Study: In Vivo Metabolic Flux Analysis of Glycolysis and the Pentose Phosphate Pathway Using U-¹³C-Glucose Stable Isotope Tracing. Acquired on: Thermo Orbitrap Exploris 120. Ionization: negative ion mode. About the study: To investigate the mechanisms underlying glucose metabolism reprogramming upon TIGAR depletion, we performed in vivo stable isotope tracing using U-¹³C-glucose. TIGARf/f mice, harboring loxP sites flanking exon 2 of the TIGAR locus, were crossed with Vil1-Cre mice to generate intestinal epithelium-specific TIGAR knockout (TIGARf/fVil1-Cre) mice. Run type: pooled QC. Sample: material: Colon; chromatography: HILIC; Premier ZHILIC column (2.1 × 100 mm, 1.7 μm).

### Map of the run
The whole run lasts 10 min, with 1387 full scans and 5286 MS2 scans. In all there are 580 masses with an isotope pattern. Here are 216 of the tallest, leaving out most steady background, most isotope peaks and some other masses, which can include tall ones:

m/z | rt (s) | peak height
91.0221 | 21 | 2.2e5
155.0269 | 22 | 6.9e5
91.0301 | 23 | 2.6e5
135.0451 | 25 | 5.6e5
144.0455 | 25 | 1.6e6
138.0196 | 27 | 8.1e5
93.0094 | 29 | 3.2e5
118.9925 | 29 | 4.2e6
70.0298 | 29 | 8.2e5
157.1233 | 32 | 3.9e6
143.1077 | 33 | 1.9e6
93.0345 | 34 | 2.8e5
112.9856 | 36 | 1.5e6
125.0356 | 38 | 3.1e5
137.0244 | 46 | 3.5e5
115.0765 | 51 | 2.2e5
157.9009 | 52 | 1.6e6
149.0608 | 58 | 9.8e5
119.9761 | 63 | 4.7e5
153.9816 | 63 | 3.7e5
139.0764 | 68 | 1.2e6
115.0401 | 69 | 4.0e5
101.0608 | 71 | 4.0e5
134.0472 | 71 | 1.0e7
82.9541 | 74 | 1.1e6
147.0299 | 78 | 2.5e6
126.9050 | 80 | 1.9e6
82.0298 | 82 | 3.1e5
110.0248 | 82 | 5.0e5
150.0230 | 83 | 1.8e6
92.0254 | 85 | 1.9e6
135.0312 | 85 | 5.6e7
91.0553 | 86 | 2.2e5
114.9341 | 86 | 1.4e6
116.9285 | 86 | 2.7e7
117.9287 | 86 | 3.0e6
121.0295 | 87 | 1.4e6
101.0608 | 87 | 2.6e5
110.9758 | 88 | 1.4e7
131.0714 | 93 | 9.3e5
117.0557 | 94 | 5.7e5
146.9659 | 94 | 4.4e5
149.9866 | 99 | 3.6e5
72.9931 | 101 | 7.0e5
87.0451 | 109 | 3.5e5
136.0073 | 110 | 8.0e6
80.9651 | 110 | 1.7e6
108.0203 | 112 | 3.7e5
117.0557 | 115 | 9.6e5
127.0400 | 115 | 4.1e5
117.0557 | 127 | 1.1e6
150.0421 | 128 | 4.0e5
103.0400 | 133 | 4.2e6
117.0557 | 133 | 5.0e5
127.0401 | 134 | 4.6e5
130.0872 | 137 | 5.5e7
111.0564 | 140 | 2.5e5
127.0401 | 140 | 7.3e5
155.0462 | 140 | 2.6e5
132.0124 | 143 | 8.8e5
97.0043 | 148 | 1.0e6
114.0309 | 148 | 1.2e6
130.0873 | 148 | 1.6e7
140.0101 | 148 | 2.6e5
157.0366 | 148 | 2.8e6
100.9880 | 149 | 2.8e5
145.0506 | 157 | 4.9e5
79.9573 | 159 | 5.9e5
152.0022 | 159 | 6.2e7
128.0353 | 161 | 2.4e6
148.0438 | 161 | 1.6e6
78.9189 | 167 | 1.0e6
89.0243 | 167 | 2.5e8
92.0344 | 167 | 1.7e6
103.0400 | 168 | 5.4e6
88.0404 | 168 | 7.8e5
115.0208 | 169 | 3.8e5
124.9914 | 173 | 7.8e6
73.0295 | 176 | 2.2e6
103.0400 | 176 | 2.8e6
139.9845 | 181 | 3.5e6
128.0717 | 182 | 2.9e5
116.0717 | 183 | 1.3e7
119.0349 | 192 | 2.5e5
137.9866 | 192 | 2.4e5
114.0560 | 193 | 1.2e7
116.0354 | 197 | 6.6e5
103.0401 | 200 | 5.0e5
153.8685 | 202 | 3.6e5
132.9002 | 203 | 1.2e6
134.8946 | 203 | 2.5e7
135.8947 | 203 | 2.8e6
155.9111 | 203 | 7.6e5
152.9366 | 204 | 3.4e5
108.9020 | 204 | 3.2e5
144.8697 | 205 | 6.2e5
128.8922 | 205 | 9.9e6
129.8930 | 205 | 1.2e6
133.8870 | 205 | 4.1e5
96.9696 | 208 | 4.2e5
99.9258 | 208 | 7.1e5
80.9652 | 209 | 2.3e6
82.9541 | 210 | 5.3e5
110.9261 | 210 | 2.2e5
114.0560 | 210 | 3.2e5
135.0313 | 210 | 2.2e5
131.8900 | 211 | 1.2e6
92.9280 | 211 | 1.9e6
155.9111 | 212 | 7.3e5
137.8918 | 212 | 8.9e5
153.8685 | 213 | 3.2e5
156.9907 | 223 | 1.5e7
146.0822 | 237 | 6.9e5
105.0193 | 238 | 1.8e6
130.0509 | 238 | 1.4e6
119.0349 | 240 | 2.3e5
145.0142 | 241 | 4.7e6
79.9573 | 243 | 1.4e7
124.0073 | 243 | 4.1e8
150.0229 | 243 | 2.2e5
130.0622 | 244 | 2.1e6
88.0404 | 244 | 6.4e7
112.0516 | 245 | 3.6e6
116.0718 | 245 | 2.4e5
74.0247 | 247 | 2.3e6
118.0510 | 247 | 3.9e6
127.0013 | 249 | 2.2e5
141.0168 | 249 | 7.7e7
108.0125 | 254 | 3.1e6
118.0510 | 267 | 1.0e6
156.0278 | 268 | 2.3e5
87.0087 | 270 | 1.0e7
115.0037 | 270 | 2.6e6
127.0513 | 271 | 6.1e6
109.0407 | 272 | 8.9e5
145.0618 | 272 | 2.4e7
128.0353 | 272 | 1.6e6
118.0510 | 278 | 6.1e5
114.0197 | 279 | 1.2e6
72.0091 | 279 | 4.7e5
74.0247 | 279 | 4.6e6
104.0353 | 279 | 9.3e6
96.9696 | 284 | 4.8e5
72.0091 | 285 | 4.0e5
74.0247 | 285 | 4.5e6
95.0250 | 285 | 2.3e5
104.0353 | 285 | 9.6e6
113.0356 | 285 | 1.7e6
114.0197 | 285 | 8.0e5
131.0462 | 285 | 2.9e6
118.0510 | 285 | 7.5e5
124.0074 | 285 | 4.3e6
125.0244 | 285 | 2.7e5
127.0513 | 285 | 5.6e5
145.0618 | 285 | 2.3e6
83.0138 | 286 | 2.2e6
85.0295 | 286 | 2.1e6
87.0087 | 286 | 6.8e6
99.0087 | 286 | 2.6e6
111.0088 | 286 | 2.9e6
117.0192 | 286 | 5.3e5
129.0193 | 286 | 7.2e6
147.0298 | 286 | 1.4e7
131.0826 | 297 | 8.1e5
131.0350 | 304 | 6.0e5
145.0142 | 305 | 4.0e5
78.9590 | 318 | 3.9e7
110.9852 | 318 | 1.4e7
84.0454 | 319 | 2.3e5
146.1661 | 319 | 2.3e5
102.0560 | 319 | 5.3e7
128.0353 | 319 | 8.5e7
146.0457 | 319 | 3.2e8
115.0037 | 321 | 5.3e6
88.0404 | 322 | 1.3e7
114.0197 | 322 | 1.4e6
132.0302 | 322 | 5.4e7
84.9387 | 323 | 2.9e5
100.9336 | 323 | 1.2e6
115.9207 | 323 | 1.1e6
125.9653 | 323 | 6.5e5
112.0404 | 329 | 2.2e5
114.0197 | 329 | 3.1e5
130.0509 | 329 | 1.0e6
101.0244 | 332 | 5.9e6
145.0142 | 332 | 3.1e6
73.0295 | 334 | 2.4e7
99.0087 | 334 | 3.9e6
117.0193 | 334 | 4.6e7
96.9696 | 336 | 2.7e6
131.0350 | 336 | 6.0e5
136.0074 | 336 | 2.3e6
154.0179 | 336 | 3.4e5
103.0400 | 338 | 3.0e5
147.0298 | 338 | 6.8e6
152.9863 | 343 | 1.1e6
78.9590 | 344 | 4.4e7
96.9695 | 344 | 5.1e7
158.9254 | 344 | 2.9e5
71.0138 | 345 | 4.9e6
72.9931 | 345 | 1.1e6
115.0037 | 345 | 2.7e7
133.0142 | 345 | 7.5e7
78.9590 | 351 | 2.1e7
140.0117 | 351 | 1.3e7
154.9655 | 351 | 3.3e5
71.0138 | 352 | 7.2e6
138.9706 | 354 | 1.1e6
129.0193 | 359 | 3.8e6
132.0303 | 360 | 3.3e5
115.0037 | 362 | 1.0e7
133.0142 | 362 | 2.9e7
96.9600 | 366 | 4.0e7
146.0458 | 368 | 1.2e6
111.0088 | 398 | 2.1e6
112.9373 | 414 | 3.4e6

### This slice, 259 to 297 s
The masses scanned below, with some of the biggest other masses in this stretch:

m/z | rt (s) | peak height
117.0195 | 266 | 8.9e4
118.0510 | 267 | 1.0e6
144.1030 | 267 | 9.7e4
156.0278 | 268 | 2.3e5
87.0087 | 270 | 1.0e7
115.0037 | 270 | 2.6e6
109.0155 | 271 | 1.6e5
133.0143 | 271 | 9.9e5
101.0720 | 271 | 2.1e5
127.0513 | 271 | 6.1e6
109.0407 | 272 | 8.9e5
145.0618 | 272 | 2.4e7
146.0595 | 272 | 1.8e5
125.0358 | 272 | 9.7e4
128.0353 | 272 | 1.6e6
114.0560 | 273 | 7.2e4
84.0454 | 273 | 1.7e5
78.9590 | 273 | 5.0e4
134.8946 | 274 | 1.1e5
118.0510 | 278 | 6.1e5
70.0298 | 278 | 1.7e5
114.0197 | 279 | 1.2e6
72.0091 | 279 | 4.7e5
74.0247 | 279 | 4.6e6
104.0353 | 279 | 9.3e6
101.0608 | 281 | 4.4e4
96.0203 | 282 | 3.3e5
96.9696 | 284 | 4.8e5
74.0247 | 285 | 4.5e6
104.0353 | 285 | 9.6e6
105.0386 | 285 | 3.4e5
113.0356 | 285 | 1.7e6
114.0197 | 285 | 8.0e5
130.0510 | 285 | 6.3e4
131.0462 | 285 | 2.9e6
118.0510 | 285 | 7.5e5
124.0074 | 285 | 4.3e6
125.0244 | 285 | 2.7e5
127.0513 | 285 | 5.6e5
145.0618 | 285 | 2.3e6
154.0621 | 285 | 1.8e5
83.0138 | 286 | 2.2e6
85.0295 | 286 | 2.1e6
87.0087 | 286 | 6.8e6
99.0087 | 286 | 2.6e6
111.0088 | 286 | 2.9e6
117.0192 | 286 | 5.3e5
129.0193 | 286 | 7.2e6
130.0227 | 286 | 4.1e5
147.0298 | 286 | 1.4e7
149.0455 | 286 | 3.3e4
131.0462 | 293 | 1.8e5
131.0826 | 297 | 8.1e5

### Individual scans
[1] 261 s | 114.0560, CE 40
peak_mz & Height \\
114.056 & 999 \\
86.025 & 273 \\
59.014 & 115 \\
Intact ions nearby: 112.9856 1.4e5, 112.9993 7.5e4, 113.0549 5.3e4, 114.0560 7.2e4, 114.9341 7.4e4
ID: Likely formula C5H9NO2 ([M-H]-, ion C5H8NO2-).
Peak formulas, by exact mass:
59.014 C2H3O2- (C3H5N lost)
86.025 C3H4NO2- (C2H4 lost)
114.056 precursor

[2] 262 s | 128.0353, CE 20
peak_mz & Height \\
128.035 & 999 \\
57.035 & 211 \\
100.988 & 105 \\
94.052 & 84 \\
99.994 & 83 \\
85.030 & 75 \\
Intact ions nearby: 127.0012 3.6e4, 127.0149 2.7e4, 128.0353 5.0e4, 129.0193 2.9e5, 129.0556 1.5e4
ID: Ion formula C5H6NO3-; adduct and structure open.
Peak formulas, by exact mass:
57.035 C3H5O- (C2HNO2 lost)
85.030 C4H5O2- (HNCO lost)
128.035 precursor

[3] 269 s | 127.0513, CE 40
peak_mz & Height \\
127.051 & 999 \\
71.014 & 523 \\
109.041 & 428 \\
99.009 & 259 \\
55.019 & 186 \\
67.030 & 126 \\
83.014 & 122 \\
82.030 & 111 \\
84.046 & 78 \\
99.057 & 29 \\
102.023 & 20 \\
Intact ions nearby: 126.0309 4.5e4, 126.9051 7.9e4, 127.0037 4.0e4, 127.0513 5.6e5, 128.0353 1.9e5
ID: Ion formula C5H7N2O2-; adduct and structure open.
Peak formulas, by exact mass:
55.019 C3H3O- (C2H4N2O lost)
67.030 C3H3N2- (C2H4O2 lost)
71.014 C3H3O2- (C2H4N2 lost)
82.030 C4H4NO- (CH3NO lost)
83.014 C4H3O2- (CH4N2 lost)
84.046 C4H6NO- (HNCO lost)
99.057 C4H7N2O- (CO lost)
109.041 C5H5N2O- (H2O lost)
127.051 precursor

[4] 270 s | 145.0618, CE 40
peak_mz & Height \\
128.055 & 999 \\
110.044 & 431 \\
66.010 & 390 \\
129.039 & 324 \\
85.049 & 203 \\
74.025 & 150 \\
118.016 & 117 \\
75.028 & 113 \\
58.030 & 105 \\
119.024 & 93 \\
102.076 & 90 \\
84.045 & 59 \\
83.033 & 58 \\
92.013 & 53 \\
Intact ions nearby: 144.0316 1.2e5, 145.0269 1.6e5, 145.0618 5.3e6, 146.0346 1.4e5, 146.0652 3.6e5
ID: Likely formula C5H10N2O3 ([M-H]-, ion C5H9N2O3-). Some main peaks are unassigned, so the spectrum may be mixed.

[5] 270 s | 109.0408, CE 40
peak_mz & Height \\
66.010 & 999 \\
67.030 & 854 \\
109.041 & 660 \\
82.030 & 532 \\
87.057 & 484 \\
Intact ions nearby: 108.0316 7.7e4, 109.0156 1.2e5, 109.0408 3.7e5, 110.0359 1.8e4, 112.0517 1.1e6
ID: Comes out with scan 3, whose fragments include this mass, so it may be a piece formed before the scan. From this scan alone: Likely formula C5H6N2O ([M-H]-, ion C5H5N2O-).

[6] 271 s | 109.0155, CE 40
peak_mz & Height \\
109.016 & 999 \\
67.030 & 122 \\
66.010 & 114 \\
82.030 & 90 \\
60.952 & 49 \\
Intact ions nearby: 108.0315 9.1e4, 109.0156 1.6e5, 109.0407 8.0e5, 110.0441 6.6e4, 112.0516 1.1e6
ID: Best ion formula, uncertain: C3HN4O-. Possibly formed in the source. The spectrum may be mixed.

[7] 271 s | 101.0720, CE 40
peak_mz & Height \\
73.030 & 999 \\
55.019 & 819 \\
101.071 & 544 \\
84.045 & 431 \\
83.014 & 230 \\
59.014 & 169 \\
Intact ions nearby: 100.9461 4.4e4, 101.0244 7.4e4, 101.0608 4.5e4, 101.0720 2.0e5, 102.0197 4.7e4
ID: Best ion formula, uncertain: C4H9N2O-.

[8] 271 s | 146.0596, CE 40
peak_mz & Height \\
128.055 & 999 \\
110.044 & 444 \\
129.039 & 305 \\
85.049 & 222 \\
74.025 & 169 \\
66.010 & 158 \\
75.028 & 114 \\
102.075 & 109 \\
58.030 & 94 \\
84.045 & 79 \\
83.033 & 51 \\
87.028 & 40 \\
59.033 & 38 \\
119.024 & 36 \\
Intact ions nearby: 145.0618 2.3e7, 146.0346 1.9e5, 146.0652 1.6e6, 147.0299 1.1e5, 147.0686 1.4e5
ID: Low-mass fragments fit 84.045 C4H6NO-, 58.030 C2H4NO-. No confident formula. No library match. The spectrum may be mixed.

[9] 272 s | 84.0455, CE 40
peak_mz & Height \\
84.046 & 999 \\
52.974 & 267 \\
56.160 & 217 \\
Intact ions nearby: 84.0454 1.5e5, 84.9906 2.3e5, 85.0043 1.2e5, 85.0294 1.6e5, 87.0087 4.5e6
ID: Elutes with scan 3, whose fragments include this mass, so it may be a piece formed before the scan. Going by this scan only: Ion formula C4H6NO-; adduct and structure open. Possibly formed in the source.

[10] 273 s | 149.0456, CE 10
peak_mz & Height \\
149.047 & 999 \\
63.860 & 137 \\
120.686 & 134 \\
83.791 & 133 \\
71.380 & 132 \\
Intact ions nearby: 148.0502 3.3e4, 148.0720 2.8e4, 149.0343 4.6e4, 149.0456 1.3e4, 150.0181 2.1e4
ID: Ion formula C5H9O5-; adduct and structure open. A better scan would help confirm this. The spectrum may be mixed.

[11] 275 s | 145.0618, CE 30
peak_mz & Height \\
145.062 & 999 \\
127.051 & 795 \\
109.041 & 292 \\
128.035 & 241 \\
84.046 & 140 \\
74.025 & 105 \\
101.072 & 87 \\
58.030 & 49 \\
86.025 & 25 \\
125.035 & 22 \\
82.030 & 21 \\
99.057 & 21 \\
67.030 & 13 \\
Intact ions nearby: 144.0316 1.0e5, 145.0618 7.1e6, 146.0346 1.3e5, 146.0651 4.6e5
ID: [M-H]-, C5H10N2O3, NC(=O)CCC(N)C(=O)O, Glutamine [level 2] The isomer Ala-gly (CC(N)C(=O)NCC(=O)O) fits about as well.
Peak formulas, by exact mass:
74.025 C2H4NO2- (C3H5NO lost)
84.046 C4H6NO- (CH3NO2 lost)
101.072 C4H9N2O- (CO2 lost)
109.041 C5H5N2O- (2 H2O lost)
127.051 C5H7N2O2- (H2O lost)
128.035 C5H6NO3- (NH3 lost)
145.062 precursor

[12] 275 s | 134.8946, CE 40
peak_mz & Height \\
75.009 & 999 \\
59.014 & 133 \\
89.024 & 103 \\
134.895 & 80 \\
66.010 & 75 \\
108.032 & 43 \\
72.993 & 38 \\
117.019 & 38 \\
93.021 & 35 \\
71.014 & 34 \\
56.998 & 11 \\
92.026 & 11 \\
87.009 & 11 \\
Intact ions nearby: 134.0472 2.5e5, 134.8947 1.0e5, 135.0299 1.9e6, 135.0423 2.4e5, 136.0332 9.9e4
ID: No confident formula. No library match. The spectrum may be mixed.

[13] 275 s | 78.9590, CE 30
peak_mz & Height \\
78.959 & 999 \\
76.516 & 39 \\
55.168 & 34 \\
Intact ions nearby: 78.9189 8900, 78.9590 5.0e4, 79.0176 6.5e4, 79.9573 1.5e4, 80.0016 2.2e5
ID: Best ion formula, uncertain: O3P-. Possibly formed in the source. The spectrum may be mixed.

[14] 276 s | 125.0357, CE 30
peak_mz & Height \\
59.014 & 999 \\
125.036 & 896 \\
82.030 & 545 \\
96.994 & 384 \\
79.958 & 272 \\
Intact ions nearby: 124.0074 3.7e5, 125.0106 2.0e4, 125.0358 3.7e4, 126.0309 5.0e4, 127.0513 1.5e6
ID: Likely formula C5H6N2O2 ([M-H]-, ion C5H5N2O2-).
Peak formulas, by exact mass:
59.014 C2H3O2- (C3H2N2 lost)
82.030 C4H4NO- (HNCO lost)
125.036 precursor
Candidates for C5H6N2O2 [M-H]-, with the chance of each:
Thymine, Cc1cnc(O)nc1O (0.32)
6-methyl-1H-pyrimidine-2,4-dione, Cc1cc(=O)[nH]c(=O)[nH]1 (0.11)
1,5-dihydro-1,3-diazepine-2,4-dione, O=C1CC=CNC(=O)N1 (0.06)
4-ethenyl-5-hydroxy-1,3-dihydroimidazol-2-one, C=Cc1[nH]c(=O)[nH]c1O (0.04)
none of these (0.47)

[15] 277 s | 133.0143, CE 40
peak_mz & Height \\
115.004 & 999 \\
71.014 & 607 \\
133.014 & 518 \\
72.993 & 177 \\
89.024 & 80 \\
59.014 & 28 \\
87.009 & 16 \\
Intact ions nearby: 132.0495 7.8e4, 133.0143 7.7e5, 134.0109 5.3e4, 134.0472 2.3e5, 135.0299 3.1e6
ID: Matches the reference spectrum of Malic acid. Formula C4H6O5, ion [M-H]-, structure O=C(O)CC(O)C(=O)O.
Peak formulas, by exact mass:
71.014 C3H3O2- (CH2O3 lost)
72.993 C2HO3- (C2H4O2 lost)
87.009 C3H3O3- (CH2O2 lost)
89.024 C3H5O3- (CO2 lost)
115.004 C4H3O4- (H2O lost)
133.014 precursor

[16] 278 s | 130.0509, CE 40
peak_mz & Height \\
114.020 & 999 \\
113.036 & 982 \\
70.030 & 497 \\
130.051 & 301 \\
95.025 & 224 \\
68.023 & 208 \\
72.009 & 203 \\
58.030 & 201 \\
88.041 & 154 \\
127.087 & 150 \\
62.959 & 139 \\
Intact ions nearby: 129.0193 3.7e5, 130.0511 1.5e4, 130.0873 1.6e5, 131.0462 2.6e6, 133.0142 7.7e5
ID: Ion formula C5H8NO3-; adduct and structure open.
Peak formulas, by exact mass:
58.030 C2H4NO- (C3H4O2 lost)
70.030 C3H4NO- (C2H4O2 lost)
72.009 C2H2NO2- (C3H6O lost)
88.041 C3H6NO2- (C2H2O lost)
114.020 C4H4NO3- (CH4 lost)
130.051 precursor

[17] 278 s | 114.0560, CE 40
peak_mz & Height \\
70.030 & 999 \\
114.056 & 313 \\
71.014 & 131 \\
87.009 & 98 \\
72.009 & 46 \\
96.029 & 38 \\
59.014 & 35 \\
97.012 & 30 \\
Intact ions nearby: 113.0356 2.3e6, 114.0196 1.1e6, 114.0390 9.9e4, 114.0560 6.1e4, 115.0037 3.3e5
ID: Likely formula C5H9NO2 ([M-H]-, ion C5H8NO2-). The spectrum may be mixed.
Peak formulas, by exact mass:
70.030 C3H4NO- (C2H4O lost)
71.014 C3H3O2- (C2H5N lost)
72.009 C2H2NO2- (C3H6 lost)
114.056 precursor

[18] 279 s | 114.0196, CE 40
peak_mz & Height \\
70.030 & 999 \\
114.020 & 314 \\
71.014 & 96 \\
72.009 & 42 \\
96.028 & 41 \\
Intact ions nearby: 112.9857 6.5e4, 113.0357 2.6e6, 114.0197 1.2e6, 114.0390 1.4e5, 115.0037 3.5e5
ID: Likely formula C4H5NO3 ([M-H]-, ion C4H4NO3-).
Peak formulas, by exact mass:
70.030 C3H4NO- (CO2 lost)
71.014 C3H3O2- (HNCO lost)
72.009 C2H2NO2- (C2H2O lost)
114.020 precursor
Candidates for C4H5NO3 [M-H]-, with the chance of each:
Maleamic acid, NC(=O)C=CC(=O)O (0.19)
4-oxoazetidine-2-carboxylic acid, O=C1CC(C(=O)O)N1 (0.13)
3-aminooxolane-2,5-dione, NC1CC(=O)OC1=O (0.03)
none of these (0.65)

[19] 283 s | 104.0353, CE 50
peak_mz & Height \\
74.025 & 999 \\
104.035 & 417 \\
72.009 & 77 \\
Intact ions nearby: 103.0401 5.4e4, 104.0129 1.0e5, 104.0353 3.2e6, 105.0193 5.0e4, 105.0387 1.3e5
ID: Best structure, with high confidence: SERINE, NC(CO)C(=O)O (C3H7NO3, [M-H]-).
Peak formulas, by exact mass:
72.009 C2H2NO2- (CH4O lost)
74.025 C2H4NO2- glycinate
104.035 precursor
Candidates for C3H7NO3 [M-H]-, with the chance of each:
SERINE, NC(CO)C(=O)O (0.91)
none of these (0.09)

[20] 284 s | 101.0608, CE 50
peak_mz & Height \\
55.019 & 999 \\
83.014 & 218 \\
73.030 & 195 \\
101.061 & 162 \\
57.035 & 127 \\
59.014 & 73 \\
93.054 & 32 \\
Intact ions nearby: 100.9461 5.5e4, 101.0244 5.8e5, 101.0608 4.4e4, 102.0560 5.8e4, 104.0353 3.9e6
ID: Tentatively Ethyl propionate, CCOC(=O)CC (C5H10O2, [M-H]-). The spectrum may be mixed.
Peak formulas, by exact mass:
55.019 C3H3O- (C2H6O lost)
57.035 C3H5O- (C2H4O lost)
59.014 C2H3O2- (C3H6 lost)
73.030 C3H5O2- (C2H4 lost)
101.061 precursor
Candidates for C5H10O2 [M-H]-, with the chance of each:
Ethyl propionate, CCOC(=O)CC (0.63)
2-methylbutanoate, CCC(C)C(=O)O (0.04)
none of these (0.33)

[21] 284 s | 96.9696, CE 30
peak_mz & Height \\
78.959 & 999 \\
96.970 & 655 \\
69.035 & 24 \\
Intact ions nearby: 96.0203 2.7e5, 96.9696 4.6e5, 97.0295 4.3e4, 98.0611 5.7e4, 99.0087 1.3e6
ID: Ion formula H2O4P-; adduct and structure open. Possibly formed in the source.
Peak formulas, by exact mass:
78.959 O3P- (H2O lost)
96.970 precursor

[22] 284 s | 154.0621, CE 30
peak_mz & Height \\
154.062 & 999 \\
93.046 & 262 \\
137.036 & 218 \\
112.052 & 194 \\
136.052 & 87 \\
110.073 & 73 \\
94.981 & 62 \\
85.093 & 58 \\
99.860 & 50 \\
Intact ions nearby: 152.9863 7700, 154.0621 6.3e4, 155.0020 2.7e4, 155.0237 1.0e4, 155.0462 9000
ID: Ion formula C6H8N3O2-; adduct and structure open. Likely class: Carboxylic acids and derivatives.
Peak formulas, by exact mass:
93.046 C5H5N2- (CH3NO2 lost)
110.073 C5H8N3- (CO2 lost)
112.052 C4H6N3O- (C2H2O lost)
136.052 C6H6N3O- (H2O lost)
137.036 C6H5N2O2- (NH3 lost)
154.062 precursor

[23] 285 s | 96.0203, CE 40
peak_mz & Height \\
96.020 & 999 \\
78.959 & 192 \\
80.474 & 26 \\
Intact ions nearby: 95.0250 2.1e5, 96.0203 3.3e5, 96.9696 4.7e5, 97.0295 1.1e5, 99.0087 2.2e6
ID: Best ion formula, uncertain: C3H2N3O-. A better scan would help confirm this.

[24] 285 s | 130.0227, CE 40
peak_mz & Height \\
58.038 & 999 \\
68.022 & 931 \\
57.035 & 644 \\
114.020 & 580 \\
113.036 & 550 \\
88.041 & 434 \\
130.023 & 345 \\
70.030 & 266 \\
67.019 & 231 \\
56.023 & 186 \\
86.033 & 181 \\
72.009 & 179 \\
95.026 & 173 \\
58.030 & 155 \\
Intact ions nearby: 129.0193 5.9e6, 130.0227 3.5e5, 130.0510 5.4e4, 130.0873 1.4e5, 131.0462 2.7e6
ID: Ion formula C5H5O4-; adduct and structure open. What was isolated is the M+1 isotope of that ion.

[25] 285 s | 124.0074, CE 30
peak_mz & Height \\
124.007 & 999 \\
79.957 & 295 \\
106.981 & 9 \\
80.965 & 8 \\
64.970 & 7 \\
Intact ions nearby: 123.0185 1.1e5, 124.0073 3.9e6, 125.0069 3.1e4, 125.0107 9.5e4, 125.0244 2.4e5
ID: Likely Taurine, NCCS(=O)(=O)O (C2H7NO3S, [M-H]-).
Candidates for C2H7NO3S [M-H]-, with the chance of each:
Taurine, NCCS(=O)(=O)O (0.77)
none of these (0.23)

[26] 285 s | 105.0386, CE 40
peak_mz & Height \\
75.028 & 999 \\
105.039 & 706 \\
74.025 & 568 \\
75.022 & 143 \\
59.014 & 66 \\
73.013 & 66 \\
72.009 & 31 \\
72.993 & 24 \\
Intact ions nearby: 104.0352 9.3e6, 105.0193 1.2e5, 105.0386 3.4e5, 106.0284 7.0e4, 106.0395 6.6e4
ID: Ion formula C3H6NO3-; adduct and structure open. What was isolated is the M+1 isotope of that ion.

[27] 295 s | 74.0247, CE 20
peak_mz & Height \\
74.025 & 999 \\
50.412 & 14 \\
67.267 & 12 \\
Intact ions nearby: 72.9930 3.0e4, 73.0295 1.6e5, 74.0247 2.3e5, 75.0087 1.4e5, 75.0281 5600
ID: This mass peaks at the same time as that of scan 19, whose fragments include this mass, so it may be a piece formed before the scan. Going by this scan only: Ion formula C2H4NO2-; adduct and structure open. Possibly formed in the source.

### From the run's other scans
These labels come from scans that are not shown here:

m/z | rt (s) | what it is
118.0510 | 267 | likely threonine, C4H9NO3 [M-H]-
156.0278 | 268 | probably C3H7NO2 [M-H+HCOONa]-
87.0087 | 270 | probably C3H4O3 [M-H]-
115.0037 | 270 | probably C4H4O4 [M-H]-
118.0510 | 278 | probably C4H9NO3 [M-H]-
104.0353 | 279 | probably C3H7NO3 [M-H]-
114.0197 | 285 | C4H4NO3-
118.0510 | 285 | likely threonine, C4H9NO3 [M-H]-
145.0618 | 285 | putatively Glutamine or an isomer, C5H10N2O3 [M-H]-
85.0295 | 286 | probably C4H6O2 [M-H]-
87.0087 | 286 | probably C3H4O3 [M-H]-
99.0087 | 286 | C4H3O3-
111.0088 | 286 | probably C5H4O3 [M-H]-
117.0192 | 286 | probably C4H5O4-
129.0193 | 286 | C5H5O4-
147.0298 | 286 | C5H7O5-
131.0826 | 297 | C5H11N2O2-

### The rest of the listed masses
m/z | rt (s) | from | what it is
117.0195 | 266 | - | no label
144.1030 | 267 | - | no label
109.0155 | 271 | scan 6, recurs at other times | tentatively C3HN4O- (the spectrum may be mixed) (perhaps background, or a peak's tail)
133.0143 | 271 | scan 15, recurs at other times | putatively Malic acid, C4H6O5 [M-H]- (perhaps background, or a peak's tail)
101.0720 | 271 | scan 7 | tentatively C4H9N2O-
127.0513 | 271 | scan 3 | C5H7N2O2-
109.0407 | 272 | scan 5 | probably C5H6N2O [M-H]-
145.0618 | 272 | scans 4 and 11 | putatively Glutamine or an isomer, C5H10N2O3 [M-H]-
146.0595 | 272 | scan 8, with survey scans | probably an isotope peak of 145.0618
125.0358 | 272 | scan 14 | probably C5H6N2O2 [M-H]-
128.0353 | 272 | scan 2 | C5H6NO3-
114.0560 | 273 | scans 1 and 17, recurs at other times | probably C5H9NO2 [M-H]- (perhaps background, or a peak's tail)
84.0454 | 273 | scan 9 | probably C4H6NO-
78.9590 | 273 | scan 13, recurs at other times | tentatively O3P- (the spectrum may be mixed) (perhaps background, or a peak's tail)
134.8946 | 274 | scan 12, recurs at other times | no label (perhaps background, or a peak's tail)
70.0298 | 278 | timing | probably an in-source fragment of the molecule that gives 114.0197 (C4H5NO3)
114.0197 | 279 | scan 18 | probably C4H5NO3 [M-H]-
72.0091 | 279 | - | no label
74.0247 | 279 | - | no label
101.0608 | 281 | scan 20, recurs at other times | tentatively Ethyl propionate, C5H10O2 [M-H]- (the spectrum may be mixed) (perhaps background, or a peak's tail)
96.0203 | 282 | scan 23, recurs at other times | tentatively C3H2N3O- (perhaps background, or a peak's tail)
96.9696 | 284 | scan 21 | probably H2O4P-
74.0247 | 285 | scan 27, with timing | C2H4NO2-, probably an in-source fragment of the molecule that gives 104.0353 (SERINE)
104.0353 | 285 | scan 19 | SERINE, C3H7NO3 [M-H]-
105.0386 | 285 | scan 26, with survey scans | probably an isotope peak of 104.0353
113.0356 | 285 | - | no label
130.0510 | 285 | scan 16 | C5H8NO3-
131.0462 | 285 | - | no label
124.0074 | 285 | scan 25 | likely Taurine, C2H7NO3S [M-H]-
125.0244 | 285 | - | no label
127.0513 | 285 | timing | probably [M-H-H2O]- of the molecule that gives 145.0618 (putatively Glutamine or an isomer)
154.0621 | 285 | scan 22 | C6H8N3O2-
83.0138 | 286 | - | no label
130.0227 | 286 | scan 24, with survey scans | probably an isotope peak of 129.0193
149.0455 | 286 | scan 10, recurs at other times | probably C5H9O5- (the spectrum may be mixed) (perhaps background, or a peak's tail)
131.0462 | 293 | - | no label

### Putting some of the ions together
- At 279 s, 2 masses probably come from one molecule, C4H5NO3: 114.0197 [M-H]- and 70.0298 fragment.
- At 285 s, 2 masses probably come from one molecule, SERINE (C3H7NO3): 104.0353 [M-H]- and 74.0247 fragment.
- At 285 s, 2 masses probably come from one molecule, putatively Glutamine or an isomer (C5H10N2O3): 145.0618 [M-H]- and 127.0513 [M-H-H2O]-.